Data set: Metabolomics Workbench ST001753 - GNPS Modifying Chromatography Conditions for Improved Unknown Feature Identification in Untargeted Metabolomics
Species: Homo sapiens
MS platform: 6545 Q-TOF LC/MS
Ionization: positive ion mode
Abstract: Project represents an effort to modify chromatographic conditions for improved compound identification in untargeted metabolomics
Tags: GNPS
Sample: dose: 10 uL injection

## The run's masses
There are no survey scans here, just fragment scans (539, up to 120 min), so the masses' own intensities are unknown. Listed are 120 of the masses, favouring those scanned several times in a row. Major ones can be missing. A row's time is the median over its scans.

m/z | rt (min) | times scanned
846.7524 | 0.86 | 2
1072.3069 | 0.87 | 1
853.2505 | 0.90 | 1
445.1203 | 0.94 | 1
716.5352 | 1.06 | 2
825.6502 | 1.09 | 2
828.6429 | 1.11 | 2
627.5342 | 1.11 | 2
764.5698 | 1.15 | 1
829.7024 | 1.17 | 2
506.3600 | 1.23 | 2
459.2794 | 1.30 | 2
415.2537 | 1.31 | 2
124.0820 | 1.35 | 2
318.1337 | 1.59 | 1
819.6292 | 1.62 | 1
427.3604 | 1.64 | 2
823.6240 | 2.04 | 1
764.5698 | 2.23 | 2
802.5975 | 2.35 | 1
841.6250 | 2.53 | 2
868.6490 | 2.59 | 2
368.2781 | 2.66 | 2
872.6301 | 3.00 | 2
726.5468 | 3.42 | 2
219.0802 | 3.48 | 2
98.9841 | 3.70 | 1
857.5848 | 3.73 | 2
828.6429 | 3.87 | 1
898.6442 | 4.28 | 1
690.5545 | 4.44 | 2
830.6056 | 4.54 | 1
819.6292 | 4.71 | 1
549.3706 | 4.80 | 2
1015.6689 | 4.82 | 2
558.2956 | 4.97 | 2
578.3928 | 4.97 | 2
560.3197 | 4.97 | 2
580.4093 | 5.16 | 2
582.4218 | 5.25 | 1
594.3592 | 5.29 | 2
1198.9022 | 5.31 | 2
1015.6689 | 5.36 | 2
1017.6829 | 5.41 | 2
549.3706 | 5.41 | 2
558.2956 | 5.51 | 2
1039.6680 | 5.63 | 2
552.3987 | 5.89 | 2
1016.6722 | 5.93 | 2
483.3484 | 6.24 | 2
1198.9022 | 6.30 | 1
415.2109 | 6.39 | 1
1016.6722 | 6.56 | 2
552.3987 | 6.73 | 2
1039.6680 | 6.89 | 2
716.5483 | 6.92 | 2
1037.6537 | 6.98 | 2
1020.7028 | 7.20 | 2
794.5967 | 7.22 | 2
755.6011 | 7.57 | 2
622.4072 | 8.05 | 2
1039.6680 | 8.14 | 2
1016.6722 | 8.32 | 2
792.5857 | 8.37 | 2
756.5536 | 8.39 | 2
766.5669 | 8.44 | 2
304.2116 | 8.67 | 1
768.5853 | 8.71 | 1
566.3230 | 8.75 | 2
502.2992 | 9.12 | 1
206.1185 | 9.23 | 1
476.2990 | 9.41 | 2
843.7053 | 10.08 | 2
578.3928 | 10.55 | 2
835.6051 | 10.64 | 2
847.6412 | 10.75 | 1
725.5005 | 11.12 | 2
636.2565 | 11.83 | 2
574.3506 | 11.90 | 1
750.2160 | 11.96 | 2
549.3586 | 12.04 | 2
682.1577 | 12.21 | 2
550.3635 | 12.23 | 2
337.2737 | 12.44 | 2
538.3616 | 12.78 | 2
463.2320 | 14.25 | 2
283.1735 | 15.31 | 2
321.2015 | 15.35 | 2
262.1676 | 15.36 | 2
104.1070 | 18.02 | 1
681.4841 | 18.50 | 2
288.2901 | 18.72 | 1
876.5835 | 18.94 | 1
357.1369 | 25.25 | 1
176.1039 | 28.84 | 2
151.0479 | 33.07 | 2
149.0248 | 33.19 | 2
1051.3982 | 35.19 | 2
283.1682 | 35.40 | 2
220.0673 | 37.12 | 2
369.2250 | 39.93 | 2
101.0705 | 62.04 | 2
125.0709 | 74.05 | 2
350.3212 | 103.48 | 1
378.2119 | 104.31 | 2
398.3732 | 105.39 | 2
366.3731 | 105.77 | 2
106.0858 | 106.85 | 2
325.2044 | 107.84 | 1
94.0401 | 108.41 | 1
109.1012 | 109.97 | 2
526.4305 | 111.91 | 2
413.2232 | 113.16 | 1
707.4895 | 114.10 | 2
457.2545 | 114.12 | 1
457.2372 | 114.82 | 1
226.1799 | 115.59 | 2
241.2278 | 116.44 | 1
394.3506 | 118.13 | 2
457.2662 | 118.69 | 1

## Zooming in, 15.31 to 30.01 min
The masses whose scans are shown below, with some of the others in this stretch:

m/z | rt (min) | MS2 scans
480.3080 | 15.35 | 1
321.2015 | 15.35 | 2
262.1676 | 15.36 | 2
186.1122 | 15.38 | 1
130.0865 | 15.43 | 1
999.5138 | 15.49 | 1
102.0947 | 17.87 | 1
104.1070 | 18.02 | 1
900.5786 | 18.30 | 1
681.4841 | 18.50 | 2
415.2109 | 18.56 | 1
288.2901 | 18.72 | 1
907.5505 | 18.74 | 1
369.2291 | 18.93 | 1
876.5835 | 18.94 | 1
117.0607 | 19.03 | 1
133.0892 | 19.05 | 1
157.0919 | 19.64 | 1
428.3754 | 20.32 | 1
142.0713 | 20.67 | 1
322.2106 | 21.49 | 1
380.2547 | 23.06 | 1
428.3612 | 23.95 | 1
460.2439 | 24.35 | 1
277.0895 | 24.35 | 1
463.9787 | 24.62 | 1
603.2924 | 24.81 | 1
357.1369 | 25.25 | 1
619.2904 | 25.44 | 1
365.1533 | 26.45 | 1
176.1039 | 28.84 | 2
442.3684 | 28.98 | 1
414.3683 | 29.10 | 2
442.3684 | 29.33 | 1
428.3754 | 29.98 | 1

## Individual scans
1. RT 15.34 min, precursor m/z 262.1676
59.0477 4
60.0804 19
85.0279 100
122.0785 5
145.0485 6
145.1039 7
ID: A weak lead: CAR 5:0;O, C12H23NO5, [M+H]+. (p = 0.58).
Assigned peaks: 60.0804: C3H10N+; 85.0279: C4H5O2+; 145.0485: C6H9O4+

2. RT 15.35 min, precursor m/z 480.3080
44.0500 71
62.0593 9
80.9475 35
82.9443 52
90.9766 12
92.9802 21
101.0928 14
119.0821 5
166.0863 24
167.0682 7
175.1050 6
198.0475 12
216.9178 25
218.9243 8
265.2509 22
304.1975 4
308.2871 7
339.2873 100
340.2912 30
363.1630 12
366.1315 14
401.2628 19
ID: Fragments are those of a lysophosphatidylethanolamine. Mass fits LPE 18:1, C23H46NO7P, as [M+H]+. Double-bond position and branching are not determined.
Assigned peaks: 44.0500: C2H6N+; 62.0593: C2H8NO+; 166.0863: C9H12NO2+; 265.2509: C18H33O+; 339.2873: C21H39O3+; 401.2628: C18H42O7P+

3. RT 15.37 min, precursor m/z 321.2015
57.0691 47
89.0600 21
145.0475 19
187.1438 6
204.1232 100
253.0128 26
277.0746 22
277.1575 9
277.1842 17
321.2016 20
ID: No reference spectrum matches. No confident formula. Fragments with one fitting formula: 89.0600 C4H9O2+, 57.0691 C4H9+.

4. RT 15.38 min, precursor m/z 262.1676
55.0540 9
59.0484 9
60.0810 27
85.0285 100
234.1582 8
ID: A weak lead: CAR 5:0;O, C12H23NO5, [M+H]+. (p = 0.57).
Assigned peaks: 55.0540: C4H7+; 59.0484: C3H7O+; 60.0810: C3H10N+; 85.0285: C4H5O2+

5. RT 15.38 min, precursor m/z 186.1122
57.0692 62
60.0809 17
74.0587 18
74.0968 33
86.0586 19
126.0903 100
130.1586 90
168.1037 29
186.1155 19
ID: C9H16NO3+; most likely C9H15NO3 as [M+H]+. No structure assigned. (p = 0.84).
Chance of each structure for C9H15NO3 [M+H]+: 11% Ecgonine, CN1C2CCC1C(C(=O)O)C(O)C2; 89% not listed
Assigned peaks: 57.0692: C4H9+; 60.0809: C3H10N+; 74.0968: C4H12N+; 126.0903: C7H12NO+

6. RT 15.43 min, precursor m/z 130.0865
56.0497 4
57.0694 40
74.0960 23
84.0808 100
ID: C6H12NO2+; most likely C6H11NO2 as [M+H]+. No structure assigned. (p = 1.00). Likely class: Carboxylic acids and derivatives.
Assigned peaks: 56.0497: C3H6N+; 57.0694: C4H9+; 74.0960: C4H12N+; 84.0808: C5H10N+

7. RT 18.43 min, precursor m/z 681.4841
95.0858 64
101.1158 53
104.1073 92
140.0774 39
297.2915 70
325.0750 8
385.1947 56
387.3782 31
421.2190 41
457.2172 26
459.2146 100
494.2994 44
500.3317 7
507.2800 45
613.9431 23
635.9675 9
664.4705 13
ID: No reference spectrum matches. No confident formula. Fragments with one fitting formula: 104.1073 C5H14NO+, 95.0858 C7H11+.

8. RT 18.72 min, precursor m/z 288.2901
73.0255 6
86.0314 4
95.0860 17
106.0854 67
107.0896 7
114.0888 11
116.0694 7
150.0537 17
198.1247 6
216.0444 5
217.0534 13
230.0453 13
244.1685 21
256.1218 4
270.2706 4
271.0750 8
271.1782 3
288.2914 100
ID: The ion is C17H38NO2+.

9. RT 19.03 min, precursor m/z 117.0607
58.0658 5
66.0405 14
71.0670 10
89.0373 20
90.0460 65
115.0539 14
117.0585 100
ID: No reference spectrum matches. No confident formula. Fragments with one fitting formula: 58.0658 C3H8N+.

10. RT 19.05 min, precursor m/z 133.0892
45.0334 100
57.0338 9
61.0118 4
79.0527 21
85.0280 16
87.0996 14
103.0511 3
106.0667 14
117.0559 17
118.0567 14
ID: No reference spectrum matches. No confident formula.

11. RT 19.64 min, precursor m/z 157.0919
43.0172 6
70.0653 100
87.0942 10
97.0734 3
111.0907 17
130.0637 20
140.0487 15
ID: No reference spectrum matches. No confident formula.

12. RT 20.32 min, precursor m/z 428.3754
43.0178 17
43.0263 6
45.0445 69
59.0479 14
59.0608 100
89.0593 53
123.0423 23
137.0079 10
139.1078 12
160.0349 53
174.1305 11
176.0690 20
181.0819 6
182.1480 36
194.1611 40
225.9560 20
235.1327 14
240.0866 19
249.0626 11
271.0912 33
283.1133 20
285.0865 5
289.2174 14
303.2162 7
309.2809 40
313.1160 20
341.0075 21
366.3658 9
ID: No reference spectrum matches. No confident formula. Fragments with one fitting formula: 89.0593 C4H9O2+, 59.0608 C2H7N2+, 59.0479 C3H7O+, 43.0178 C2H3O+.

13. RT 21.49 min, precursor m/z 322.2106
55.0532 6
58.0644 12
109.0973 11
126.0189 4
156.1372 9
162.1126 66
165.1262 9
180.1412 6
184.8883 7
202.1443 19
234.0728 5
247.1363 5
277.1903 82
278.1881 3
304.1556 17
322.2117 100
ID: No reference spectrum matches. No confident formula. Neutral losses: CH3NO to 277.1903. Fragments with one fitting formula: 126.0189 C5H4NO3+, 58.0644 C3H8N+, 55.0532 C4H7+.

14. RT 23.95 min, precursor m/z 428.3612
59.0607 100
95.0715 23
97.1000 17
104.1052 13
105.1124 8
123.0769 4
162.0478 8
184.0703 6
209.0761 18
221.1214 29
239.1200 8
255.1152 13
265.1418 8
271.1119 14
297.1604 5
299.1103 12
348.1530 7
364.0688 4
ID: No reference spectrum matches. No confident formula. Fragments with one fitting formula: 105.1124 C3H13N4+, 97.1000 C7H13+, 59.0607 C2H7N2+.

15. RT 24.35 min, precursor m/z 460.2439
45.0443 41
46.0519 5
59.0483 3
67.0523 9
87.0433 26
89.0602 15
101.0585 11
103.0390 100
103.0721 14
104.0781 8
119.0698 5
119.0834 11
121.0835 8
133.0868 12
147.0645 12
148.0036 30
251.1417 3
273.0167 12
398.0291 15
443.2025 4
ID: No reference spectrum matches. Ranked ion formulas (unconfirmed): C24H34N3O6+ 0.11. Fragments with one fitting formula: 119.0698 C5H11O3+, 103.0390 C4H7O3+, 89.0602 C4H9O2+, 87.0433 C4H7O2+.

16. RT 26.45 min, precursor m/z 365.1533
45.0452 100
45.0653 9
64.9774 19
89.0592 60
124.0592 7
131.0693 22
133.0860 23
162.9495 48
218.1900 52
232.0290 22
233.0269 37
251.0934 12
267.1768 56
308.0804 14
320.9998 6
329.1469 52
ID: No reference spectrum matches. No confident formula. Neutral losses: H3PO4 to 267.1768. Fragments with one fitting formula: 89.0592 C4H9O2+.

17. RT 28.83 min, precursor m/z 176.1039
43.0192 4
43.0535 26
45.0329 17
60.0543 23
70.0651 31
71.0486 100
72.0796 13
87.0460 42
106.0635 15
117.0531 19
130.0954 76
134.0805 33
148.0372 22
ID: C6H14N3O3+; most likely C6H13N3O3 as [M+H]+. No structure assigned. (p = 0.95).
Chance of each structure for C6H13N3O3 [M+H]+: 35% 5-Guanidino-2-hydroxypentanoic acid, N=C(N)NCCCC(O)C(=O)O; 65% not listed
Assigned peaks: 43.0535: C3H7+; 45.0329: C2H5O+; 70.0651: C4H8N+; 71.0486: C4H7O+; 72.0796: C4H10N+; 134.0805: C5H12NO3+

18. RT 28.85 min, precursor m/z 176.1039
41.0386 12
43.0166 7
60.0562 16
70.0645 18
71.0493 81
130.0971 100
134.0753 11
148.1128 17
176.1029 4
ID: C6H14N3O3+; most likely C6H13N3O3 as [M+H]+. No structure assigned. (p = 0.97).
Chance of each structure for C6H13N3O3 [M+H]+: 36% 5-Guanidino-2-hydroxypentanoic acid, N=C(N)NCCCC(O)C(=O)O; 64% not listed
Assigned peaks: 41.0386: C3H5+; 70.0645: C4H8N+; 71.0493: C4H7O+; 130.0971: C5H12N3O+; 176.1029: C6H14N3O3+ precursor

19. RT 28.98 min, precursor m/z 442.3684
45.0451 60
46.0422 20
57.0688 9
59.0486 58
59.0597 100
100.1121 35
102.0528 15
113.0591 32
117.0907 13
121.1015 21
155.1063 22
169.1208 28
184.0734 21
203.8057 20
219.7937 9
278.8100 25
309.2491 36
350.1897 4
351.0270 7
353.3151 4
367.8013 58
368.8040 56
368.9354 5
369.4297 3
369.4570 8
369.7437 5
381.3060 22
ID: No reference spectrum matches. No confident formula. Fragments with one fitting formula: 121.1015 C9H13+, 100.1121 C6H14N+, 59.0597 C2H7N2+, 59.0486 C3H7O+, 57.0688 C4H9+.

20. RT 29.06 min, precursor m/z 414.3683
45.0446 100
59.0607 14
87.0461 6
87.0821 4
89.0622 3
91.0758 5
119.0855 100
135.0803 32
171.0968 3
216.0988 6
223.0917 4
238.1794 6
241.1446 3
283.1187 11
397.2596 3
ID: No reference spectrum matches. Ranked ion formulas (unconfirmed): C23H48N3O3+ 0.08. Fragments with one fitting formula: 119.0855 C9H11+, 91.0758 C4H11O2+, 59.0607 C2H7N2+.

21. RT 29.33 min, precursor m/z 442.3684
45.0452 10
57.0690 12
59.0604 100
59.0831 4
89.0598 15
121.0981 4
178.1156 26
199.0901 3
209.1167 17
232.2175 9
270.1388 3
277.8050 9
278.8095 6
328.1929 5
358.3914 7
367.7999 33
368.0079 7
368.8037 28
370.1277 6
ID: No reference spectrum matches. No confident formula. Fragments with one fitting formula: 89.0598 C4H9O2+, 59.0604 C2H7N2+, 57.0690 C4H9+.

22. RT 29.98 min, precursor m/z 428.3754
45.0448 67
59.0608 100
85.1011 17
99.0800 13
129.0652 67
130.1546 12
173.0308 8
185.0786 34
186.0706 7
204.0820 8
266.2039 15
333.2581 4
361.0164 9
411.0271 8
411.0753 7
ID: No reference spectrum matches. No confident formula. Fragments with one fitting formula: 129.0652 C5H9N2O2+, 85.1011 C6H13+, 59.0608 C2H7N2+.

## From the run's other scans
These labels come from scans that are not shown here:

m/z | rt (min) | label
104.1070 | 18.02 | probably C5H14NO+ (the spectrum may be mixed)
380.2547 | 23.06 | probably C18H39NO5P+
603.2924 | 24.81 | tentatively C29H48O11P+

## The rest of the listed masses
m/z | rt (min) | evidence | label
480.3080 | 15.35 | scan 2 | LPE 18:1, C23H46NO7P [M+H]+
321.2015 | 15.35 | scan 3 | no label
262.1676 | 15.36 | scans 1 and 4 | tentatively CAR 5:0;O, C12H23NO5 [M+H]+
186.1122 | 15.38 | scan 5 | probably C9H15NO3 [M+H]+
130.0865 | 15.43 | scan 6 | probably C6H11NO2 [M+H]+
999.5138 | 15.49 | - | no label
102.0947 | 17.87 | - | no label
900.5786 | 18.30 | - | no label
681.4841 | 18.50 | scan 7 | no label
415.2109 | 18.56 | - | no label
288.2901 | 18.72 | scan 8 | probably C17H38NO2+
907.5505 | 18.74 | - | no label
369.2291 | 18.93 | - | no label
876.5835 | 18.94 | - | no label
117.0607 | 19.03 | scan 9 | no label
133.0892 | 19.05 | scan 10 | no label
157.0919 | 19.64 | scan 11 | no label
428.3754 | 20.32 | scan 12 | no label
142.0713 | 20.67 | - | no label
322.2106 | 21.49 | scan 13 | no label
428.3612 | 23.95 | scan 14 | no label
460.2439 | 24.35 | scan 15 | no label
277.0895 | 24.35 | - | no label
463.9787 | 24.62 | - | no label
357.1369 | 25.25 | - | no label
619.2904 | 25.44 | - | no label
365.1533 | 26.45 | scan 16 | no label
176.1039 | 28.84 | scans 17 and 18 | probably C6H13N3O3 [M+H]+
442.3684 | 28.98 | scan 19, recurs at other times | no label (perhaps background, or a peak's tail)
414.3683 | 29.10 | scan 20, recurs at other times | no label (perhaps background, or a peak's tail)
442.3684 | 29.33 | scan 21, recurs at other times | no label (perhaps background, or a peak's tail)
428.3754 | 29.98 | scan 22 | no label